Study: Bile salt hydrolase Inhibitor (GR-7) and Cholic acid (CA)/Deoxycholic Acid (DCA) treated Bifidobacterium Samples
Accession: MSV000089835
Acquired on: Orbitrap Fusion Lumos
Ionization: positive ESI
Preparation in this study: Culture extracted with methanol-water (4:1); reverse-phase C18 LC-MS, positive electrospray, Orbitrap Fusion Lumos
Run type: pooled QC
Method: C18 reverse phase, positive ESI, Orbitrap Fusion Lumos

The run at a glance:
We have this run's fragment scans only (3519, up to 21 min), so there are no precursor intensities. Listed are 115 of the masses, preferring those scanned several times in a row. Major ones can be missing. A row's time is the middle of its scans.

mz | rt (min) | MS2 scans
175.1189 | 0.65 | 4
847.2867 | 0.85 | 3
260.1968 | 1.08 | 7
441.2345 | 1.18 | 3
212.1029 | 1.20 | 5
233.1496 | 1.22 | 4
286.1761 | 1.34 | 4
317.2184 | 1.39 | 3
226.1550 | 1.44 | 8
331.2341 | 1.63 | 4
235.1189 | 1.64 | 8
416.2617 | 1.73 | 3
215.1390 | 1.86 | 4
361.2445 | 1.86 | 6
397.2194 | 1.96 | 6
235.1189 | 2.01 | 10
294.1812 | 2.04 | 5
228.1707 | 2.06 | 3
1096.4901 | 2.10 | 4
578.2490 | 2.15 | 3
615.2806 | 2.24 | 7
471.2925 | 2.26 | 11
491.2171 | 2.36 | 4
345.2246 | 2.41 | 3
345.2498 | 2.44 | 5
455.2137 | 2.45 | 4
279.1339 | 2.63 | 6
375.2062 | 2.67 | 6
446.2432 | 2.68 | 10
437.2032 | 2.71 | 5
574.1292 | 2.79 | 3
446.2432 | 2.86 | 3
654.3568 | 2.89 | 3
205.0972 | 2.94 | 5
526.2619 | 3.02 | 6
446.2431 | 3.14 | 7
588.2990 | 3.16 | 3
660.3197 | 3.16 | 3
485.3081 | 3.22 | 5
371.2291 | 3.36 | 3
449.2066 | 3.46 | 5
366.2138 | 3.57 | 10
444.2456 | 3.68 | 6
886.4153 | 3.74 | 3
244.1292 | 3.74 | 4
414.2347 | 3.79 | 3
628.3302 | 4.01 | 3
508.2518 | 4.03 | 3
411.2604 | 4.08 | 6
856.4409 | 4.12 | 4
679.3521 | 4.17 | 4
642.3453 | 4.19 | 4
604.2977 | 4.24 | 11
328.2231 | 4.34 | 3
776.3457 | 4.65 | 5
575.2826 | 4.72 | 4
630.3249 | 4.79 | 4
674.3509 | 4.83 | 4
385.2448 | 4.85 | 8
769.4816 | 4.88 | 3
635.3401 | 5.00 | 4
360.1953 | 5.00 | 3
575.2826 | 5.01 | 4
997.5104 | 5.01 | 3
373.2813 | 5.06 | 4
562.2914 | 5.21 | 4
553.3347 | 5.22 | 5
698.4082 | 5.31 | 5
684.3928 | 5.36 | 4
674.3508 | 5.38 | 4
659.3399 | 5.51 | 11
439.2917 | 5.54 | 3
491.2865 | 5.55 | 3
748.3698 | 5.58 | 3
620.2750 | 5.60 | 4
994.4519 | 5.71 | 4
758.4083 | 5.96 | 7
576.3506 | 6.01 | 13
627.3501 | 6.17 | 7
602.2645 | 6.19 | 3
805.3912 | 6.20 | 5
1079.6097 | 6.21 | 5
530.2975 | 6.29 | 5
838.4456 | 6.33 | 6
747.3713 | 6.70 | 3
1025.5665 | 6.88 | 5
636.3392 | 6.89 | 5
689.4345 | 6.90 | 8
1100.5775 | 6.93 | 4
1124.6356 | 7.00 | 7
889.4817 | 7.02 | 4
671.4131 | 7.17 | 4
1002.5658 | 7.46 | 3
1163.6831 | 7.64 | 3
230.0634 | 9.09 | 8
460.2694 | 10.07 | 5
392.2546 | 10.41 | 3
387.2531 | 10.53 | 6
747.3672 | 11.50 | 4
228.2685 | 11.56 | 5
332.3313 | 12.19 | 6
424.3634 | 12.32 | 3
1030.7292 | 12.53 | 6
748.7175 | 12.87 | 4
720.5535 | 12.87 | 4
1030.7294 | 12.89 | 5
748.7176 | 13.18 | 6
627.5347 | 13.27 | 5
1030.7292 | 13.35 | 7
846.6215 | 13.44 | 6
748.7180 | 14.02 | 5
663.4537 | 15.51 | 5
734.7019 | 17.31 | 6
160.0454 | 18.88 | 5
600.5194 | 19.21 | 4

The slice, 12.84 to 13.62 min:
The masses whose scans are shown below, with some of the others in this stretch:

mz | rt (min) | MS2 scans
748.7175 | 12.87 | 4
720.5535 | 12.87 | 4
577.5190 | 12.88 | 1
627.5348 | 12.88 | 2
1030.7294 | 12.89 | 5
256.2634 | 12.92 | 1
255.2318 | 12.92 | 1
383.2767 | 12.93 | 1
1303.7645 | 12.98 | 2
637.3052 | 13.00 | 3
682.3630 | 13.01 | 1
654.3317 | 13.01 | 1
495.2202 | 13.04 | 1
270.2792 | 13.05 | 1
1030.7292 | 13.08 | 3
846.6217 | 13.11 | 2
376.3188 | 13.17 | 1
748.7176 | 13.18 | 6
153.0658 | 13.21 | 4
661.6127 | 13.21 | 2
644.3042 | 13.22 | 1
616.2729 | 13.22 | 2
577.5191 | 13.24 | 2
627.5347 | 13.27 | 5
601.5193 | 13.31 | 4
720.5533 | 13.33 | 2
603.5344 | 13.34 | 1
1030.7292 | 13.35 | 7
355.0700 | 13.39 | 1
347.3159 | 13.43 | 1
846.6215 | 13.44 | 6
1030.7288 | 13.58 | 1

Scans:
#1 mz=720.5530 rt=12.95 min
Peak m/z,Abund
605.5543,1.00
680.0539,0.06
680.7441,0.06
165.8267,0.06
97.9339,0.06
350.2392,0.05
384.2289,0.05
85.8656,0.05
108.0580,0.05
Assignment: Ion formula probably C39H79NO8P+.

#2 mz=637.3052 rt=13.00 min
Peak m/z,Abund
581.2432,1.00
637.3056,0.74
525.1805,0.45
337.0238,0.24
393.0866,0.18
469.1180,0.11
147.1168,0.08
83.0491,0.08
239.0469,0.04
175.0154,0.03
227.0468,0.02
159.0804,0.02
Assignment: Precursor loses C4H8 to 581.2432. Peaks explained: 581.2432 C29H43O8P2+, 525.1805 C25H35O8P2+, 393.0866 C15H23O8P2+, 337.0238 C11H15O8P2+. [M+H]+ of C33H50O8P2; best candidate, uncertain: CC(C)(C)c1ccc(OP2(=O)OCC3(CO2)COP(=O)(Oc2ccc(C(C)(C)C)cc2C(C)(C)C)OC3)c(C(C)(C)C)c1. Class: Organic phosphoric acids and derivatives.
Structure candidates for C33H50O8P2 [M+H]+, most likely first:
- CC(C)(C)c1ccc(OP2(=O)OCC3(CO2)COP(=O)(Oc2ccc(C(C)(C)C)cc2C(C)(C)C)OC3)c(C(C)(C)C)c1: 65%
- other: 35%

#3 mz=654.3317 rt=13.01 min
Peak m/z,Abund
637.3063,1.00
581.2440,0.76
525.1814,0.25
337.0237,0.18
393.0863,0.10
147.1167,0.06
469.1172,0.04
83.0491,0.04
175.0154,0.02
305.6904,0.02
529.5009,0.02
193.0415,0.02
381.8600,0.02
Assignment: Comes out with scan 2, and together they fit one molecule, C33H50O8P2, as [M+H]+ there and [M+NH4]+ here. [M+NH4]+ of C33H50O8P2; best candidate, uncertain: CC(C)(C)c1ccc(OP2(=O)OCC3(CO2)COP(=O)(Oc2ccc(C(C)(C)C)cc2C(C)(C)C)OC3)c(C(C)(C)C)c1.
Structure candidates for C33H50O8P2 [M+NH4]+, most likely first:
- CC(C)(C)c1ccc(OP2(=O)OCC3(CO2)COP(=O)(Oc2ccc(C(C)(C)C)cc2C(C)(C)C)OC3)c(C(C)(C)C)c1: 62%
- other: 38%

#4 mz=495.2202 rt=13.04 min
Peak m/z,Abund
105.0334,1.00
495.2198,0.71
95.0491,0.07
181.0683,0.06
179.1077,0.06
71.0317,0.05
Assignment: Assigned product ions: 181.0683 C10H13OS+, 105.0334 C7H5O+, 95.0491 C6H7O+. Ion formula probably C29H35O5S+.

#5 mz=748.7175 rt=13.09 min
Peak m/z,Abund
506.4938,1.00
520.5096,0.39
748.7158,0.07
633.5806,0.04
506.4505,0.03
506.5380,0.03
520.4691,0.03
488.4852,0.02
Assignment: Ranked ion formulas (unconfirmed): C48H94NO4+ 0.88. Assuming C48H94NO4+: assigned ions: 520.5096 C34H66NO2+, 506.4938 C33H64NO2+.

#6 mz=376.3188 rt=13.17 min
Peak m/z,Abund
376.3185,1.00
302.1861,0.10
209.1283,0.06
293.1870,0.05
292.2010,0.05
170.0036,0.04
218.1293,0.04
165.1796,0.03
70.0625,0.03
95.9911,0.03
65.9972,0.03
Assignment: Ion formula C22H43NNaO2+; adduct and structure open. This ion alone may not settle the call.

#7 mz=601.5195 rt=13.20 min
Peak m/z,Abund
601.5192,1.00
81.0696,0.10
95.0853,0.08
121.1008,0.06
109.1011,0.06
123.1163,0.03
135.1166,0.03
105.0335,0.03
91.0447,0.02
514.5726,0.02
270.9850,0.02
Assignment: Assigned ions: 135.1166 C10H15+, 123.1163 C9H15+, 121.1008 C9H13+, 109.1011 C8H13+, 95.0853 C7H11+, 81.0696 C6H9+. Ion formula probably C39H69O4+.

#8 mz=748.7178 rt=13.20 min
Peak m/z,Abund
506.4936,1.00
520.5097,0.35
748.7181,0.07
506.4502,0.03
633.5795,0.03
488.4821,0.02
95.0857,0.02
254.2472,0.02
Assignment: Fragments: 520.5097 C34H66NO2+, 506.4936 C33H64NO2+. Ion formula C48H94NO4+; adduct and structure open. Class: Fatty Acyls.

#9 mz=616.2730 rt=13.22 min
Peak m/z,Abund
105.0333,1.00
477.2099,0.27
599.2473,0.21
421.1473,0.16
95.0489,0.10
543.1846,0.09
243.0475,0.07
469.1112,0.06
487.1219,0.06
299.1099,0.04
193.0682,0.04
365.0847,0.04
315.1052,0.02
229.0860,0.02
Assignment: Precursor loses NH3 to 599.2473. Peaks explained: 599.2473 C36H39O6S+, 477.2099 C29H33O4S+, 421.1473 C25H25O4S+, 105.0333 C7H5O+. Ion C36H42NO6S+, likely [M+NH4]+ of C36H38O6S; structure open. Class: Depsides and depsidones.

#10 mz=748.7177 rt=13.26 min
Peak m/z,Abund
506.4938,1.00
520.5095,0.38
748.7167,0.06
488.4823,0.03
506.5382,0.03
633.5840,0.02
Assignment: Peaks explained: 520.5095 C34H66NO2+, 506.4938 C33H64NO2+. Ion formula C48H94NO4+; adduct and structure open. Class: Fatty Acyls.

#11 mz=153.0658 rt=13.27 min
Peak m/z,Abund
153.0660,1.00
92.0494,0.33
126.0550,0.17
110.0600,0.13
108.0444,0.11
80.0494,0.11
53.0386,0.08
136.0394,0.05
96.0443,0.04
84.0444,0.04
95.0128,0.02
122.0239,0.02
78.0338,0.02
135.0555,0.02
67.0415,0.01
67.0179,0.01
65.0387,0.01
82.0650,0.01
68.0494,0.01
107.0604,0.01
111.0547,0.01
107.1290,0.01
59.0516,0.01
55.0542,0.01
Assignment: Fragment formulas: 126.0550 C6H8NO2+, 92.0494 C6H6N+. N1-Methyl-2-pyridone-5-carboxamide, Cn1cc(C(N)=O)ccc1=O or a close isomer (C7H8N2O2, [M+H]+).
Structure candidates for C7H8N2O2 [M+H]+, most likely first:
- N1-Methyl-2-pyridone-5-carboxamide, Cn1cc(C(N)=O)ccc1=O: 48%
- other: 52%

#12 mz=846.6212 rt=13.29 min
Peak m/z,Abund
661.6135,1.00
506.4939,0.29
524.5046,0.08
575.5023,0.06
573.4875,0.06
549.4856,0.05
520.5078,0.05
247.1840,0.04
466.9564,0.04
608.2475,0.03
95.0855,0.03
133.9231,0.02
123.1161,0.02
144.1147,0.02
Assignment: Fragments: 661.6135 C43H81O4+, 575.5023 C37H67O4+, 573.4875 C37H65O4+, 524.5046 C33H66NO3+, 520.5078 C34H66NO2+, 506.4939 C33H64NO2+. phosphatidylserine; PS 40:1; C46H88NO10P; [M+H]+.

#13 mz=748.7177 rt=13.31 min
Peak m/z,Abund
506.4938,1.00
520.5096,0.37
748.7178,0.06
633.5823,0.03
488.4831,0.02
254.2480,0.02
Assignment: Fragments: 520.5096 C34H66NO2+, 506.4938 C33H64NO2+. Ion formula C48H94NO4+; adduct and structure open.

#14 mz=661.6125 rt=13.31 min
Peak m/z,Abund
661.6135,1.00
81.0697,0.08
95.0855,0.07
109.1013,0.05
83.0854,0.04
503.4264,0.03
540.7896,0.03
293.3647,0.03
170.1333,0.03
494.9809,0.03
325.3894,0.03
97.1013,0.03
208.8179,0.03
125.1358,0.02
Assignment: Peaks explained: 109.1013 C8H13+, 95.0855 C7H11+, 81.0697 C6H9+. Ion formula C43H81O4+; adduct and structure open.

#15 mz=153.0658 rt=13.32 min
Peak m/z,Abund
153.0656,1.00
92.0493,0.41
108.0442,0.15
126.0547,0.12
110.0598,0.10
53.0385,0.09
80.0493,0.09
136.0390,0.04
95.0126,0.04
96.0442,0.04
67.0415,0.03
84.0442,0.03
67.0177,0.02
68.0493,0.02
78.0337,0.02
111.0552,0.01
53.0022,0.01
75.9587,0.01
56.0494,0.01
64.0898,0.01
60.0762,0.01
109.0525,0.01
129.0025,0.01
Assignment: Assigned product ions: 108.0442 C6H6NO+, 92.0493 C6H6N+, 80.0493 C5H6N+, 53.0385 C4H5+. Level 3: C7H8N2O2 | [M+H]+ | Cn1ccc(=O)c(C(=N)O)c1 or isomer

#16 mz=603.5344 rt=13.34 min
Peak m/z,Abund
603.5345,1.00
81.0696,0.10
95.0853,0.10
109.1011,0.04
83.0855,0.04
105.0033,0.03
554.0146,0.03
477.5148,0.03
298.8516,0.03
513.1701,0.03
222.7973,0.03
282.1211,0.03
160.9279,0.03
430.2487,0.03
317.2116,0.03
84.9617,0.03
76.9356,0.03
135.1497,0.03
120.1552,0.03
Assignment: Assigned ions: 109.1011 C8H13+, 95.0853 C7H11+, 81.0696 C6H9+. Ion formula probably C39H71O4+.

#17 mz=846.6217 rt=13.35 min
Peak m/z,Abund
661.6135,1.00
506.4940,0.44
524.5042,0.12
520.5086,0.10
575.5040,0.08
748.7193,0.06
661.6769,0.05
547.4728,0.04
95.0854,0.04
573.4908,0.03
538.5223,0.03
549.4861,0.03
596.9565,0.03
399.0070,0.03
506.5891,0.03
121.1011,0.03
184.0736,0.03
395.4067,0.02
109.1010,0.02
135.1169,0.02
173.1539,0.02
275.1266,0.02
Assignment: Assigned product ions: 661.6135 C43H81O4+, 575.5040 C37H67O4+, 547.4728 C35H63O4+, 524.5042 C33H66NO3+, 520.5086 C34H66NO2+, 506.4940 C33H64NO2+. Lipid: PS 40:1 (C46H88NO10P, [M+H]+). Sum composition; the individual chains are not resolved.

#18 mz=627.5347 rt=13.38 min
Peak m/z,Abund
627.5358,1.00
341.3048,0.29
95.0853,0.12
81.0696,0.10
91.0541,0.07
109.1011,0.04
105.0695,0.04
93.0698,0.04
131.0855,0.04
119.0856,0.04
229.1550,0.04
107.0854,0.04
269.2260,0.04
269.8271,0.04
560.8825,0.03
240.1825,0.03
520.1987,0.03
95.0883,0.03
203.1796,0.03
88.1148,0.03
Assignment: Assigned ions: 341.3048 C21H41O3+, 95.0853 C7H11+, 81.0696 C6H9+. Ion formula probably C41H71O4+.

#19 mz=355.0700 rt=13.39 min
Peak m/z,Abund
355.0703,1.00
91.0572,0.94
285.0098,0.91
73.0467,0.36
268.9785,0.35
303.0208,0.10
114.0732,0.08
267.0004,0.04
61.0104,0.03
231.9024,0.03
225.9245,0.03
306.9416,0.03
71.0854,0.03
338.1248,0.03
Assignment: Reads as siloxane background ion.

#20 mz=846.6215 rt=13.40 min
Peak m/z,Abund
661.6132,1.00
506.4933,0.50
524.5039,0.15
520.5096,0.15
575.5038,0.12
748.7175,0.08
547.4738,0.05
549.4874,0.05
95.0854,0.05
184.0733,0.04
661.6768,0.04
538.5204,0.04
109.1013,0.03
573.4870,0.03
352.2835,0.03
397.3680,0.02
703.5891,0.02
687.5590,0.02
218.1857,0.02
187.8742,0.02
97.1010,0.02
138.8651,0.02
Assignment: Peaks explained: 661.6132 C43H81O4+, 524.5039 C33H66NO3+, 506.4933 C33H64NO2+. Fragments are those of a phosphatidylserine. Mass fits PS 40:1, C46H88NO10P, as [M+H]+. Only the total of carbons and double bonds is known.

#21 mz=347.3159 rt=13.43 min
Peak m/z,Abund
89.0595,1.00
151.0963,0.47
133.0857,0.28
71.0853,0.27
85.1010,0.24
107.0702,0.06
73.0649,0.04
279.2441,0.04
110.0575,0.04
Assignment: Fragments: 151.0963 C6H15O4+, 107.0702 C4H11O3+, 85.1010 C6H13+, 71.0853 C5H11+. [M+H]+ of C20H42O4; a weak lead is 2-[2-(2-tetradecoxyethoxy)ethoxy]ethanol, CCCCCCCCCCCCCCOCCOCCOCCO or something close to it.

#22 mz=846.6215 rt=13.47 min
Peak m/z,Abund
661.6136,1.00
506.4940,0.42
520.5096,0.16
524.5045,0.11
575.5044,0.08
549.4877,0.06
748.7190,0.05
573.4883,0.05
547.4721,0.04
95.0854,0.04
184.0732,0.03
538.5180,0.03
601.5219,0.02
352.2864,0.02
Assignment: Fragment formulas: 661.6136 C43H81O4+, 524.5045 C33H66NO3+, 520.5096 C34H66NO2+, 506.4940 C33H64NO2+. Lipid: PS 40:1 (C46H88NO10P, [M+H]+). Only the total of carbons and double bonds is known.

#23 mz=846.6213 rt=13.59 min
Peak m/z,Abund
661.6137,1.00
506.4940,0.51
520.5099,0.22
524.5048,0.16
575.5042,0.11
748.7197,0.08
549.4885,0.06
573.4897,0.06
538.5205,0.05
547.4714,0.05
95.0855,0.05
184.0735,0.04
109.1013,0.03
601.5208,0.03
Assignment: Assigned product ions: 661.6137 C43H81O4+, 520.5099 C34H66NO2+, 506.4940 C33H64NO2+. [M+H]+ of PS 40:1, C46H88NO10P (rule-based lipid annotation). Only the total of carbons and double bonds is known.

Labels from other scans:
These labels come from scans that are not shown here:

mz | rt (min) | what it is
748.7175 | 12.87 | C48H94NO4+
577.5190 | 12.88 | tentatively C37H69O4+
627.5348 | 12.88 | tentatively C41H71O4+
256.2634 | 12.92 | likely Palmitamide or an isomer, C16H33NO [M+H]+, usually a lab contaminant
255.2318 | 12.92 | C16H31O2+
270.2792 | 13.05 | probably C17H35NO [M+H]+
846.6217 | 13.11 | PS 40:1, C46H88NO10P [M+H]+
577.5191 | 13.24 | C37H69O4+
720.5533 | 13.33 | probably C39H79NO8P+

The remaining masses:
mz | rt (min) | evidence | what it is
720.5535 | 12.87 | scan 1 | tentatively C39H79NO8P+
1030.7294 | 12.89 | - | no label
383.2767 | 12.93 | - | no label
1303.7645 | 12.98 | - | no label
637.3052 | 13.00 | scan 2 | tentatively CC(C)(C)c1ccc(OP2(=O)OCC3(CO2)COP(=O)(Oc2ccc(C(C)(C)C)cc2C(C)(C)C)OC3)c(C(C)(C)C)c1, C33H50O8P2 [M+H]+, usually a lab contaminant
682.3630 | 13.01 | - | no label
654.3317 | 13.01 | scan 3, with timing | probably [M+NH4]+ of the molecule that gives 637.3052 (C33H50O8P2), usually a lab contaminant
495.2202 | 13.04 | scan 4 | tentatively C29H35O5S+
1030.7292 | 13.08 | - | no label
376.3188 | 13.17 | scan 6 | probably C22H43NNaO2+
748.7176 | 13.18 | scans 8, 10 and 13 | C48H94NO4+
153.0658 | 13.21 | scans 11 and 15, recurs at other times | N1-Methyl-2-pyridone-5-carboxamide or an isomer, C7H8N2O2 [M+H]+ (perhaps background, or a peak's tail)
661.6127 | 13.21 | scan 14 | C43H81O4+
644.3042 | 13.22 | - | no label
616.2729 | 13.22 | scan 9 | probably C36H38O6S [M+NH4]+
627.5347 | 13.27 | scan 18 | tentatively C41H71O4+
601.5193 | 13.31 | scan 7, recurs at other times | tentatively C39H69O4+ (perhaps background, or a peak's tail)
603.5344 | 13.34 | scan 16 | tentatively C39H71O4+
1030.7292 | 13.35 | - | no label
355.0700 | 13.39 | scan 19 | probably a siloxane background ion
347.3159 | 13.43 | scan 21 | tentatively 2-[2-(2-tetradecoxyethoxy)ethoxy]ethanol or an isomer, C20H42O4 [M+H]+, usually a lab contaminant
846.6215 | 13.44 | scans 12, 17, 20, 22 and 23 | PS 40:1, C46H88NO10P [M+H]+
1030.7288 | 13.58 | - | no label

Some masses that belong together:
- At 13.00 min, 2 masses probably come from one molecule, tentatively CC(C)(C)c1ccc(OP2(=O)OCC3(CO2)COP(=O)(Oc2ccc(C(C)(C)C)cc2C(C)(C)C)OC3)c(C(C)(C)C)c1 (C33H50O8P2), usually a lab contaminant: 637.3052 [M+H]+ and 654.3317 [M+NH4]+.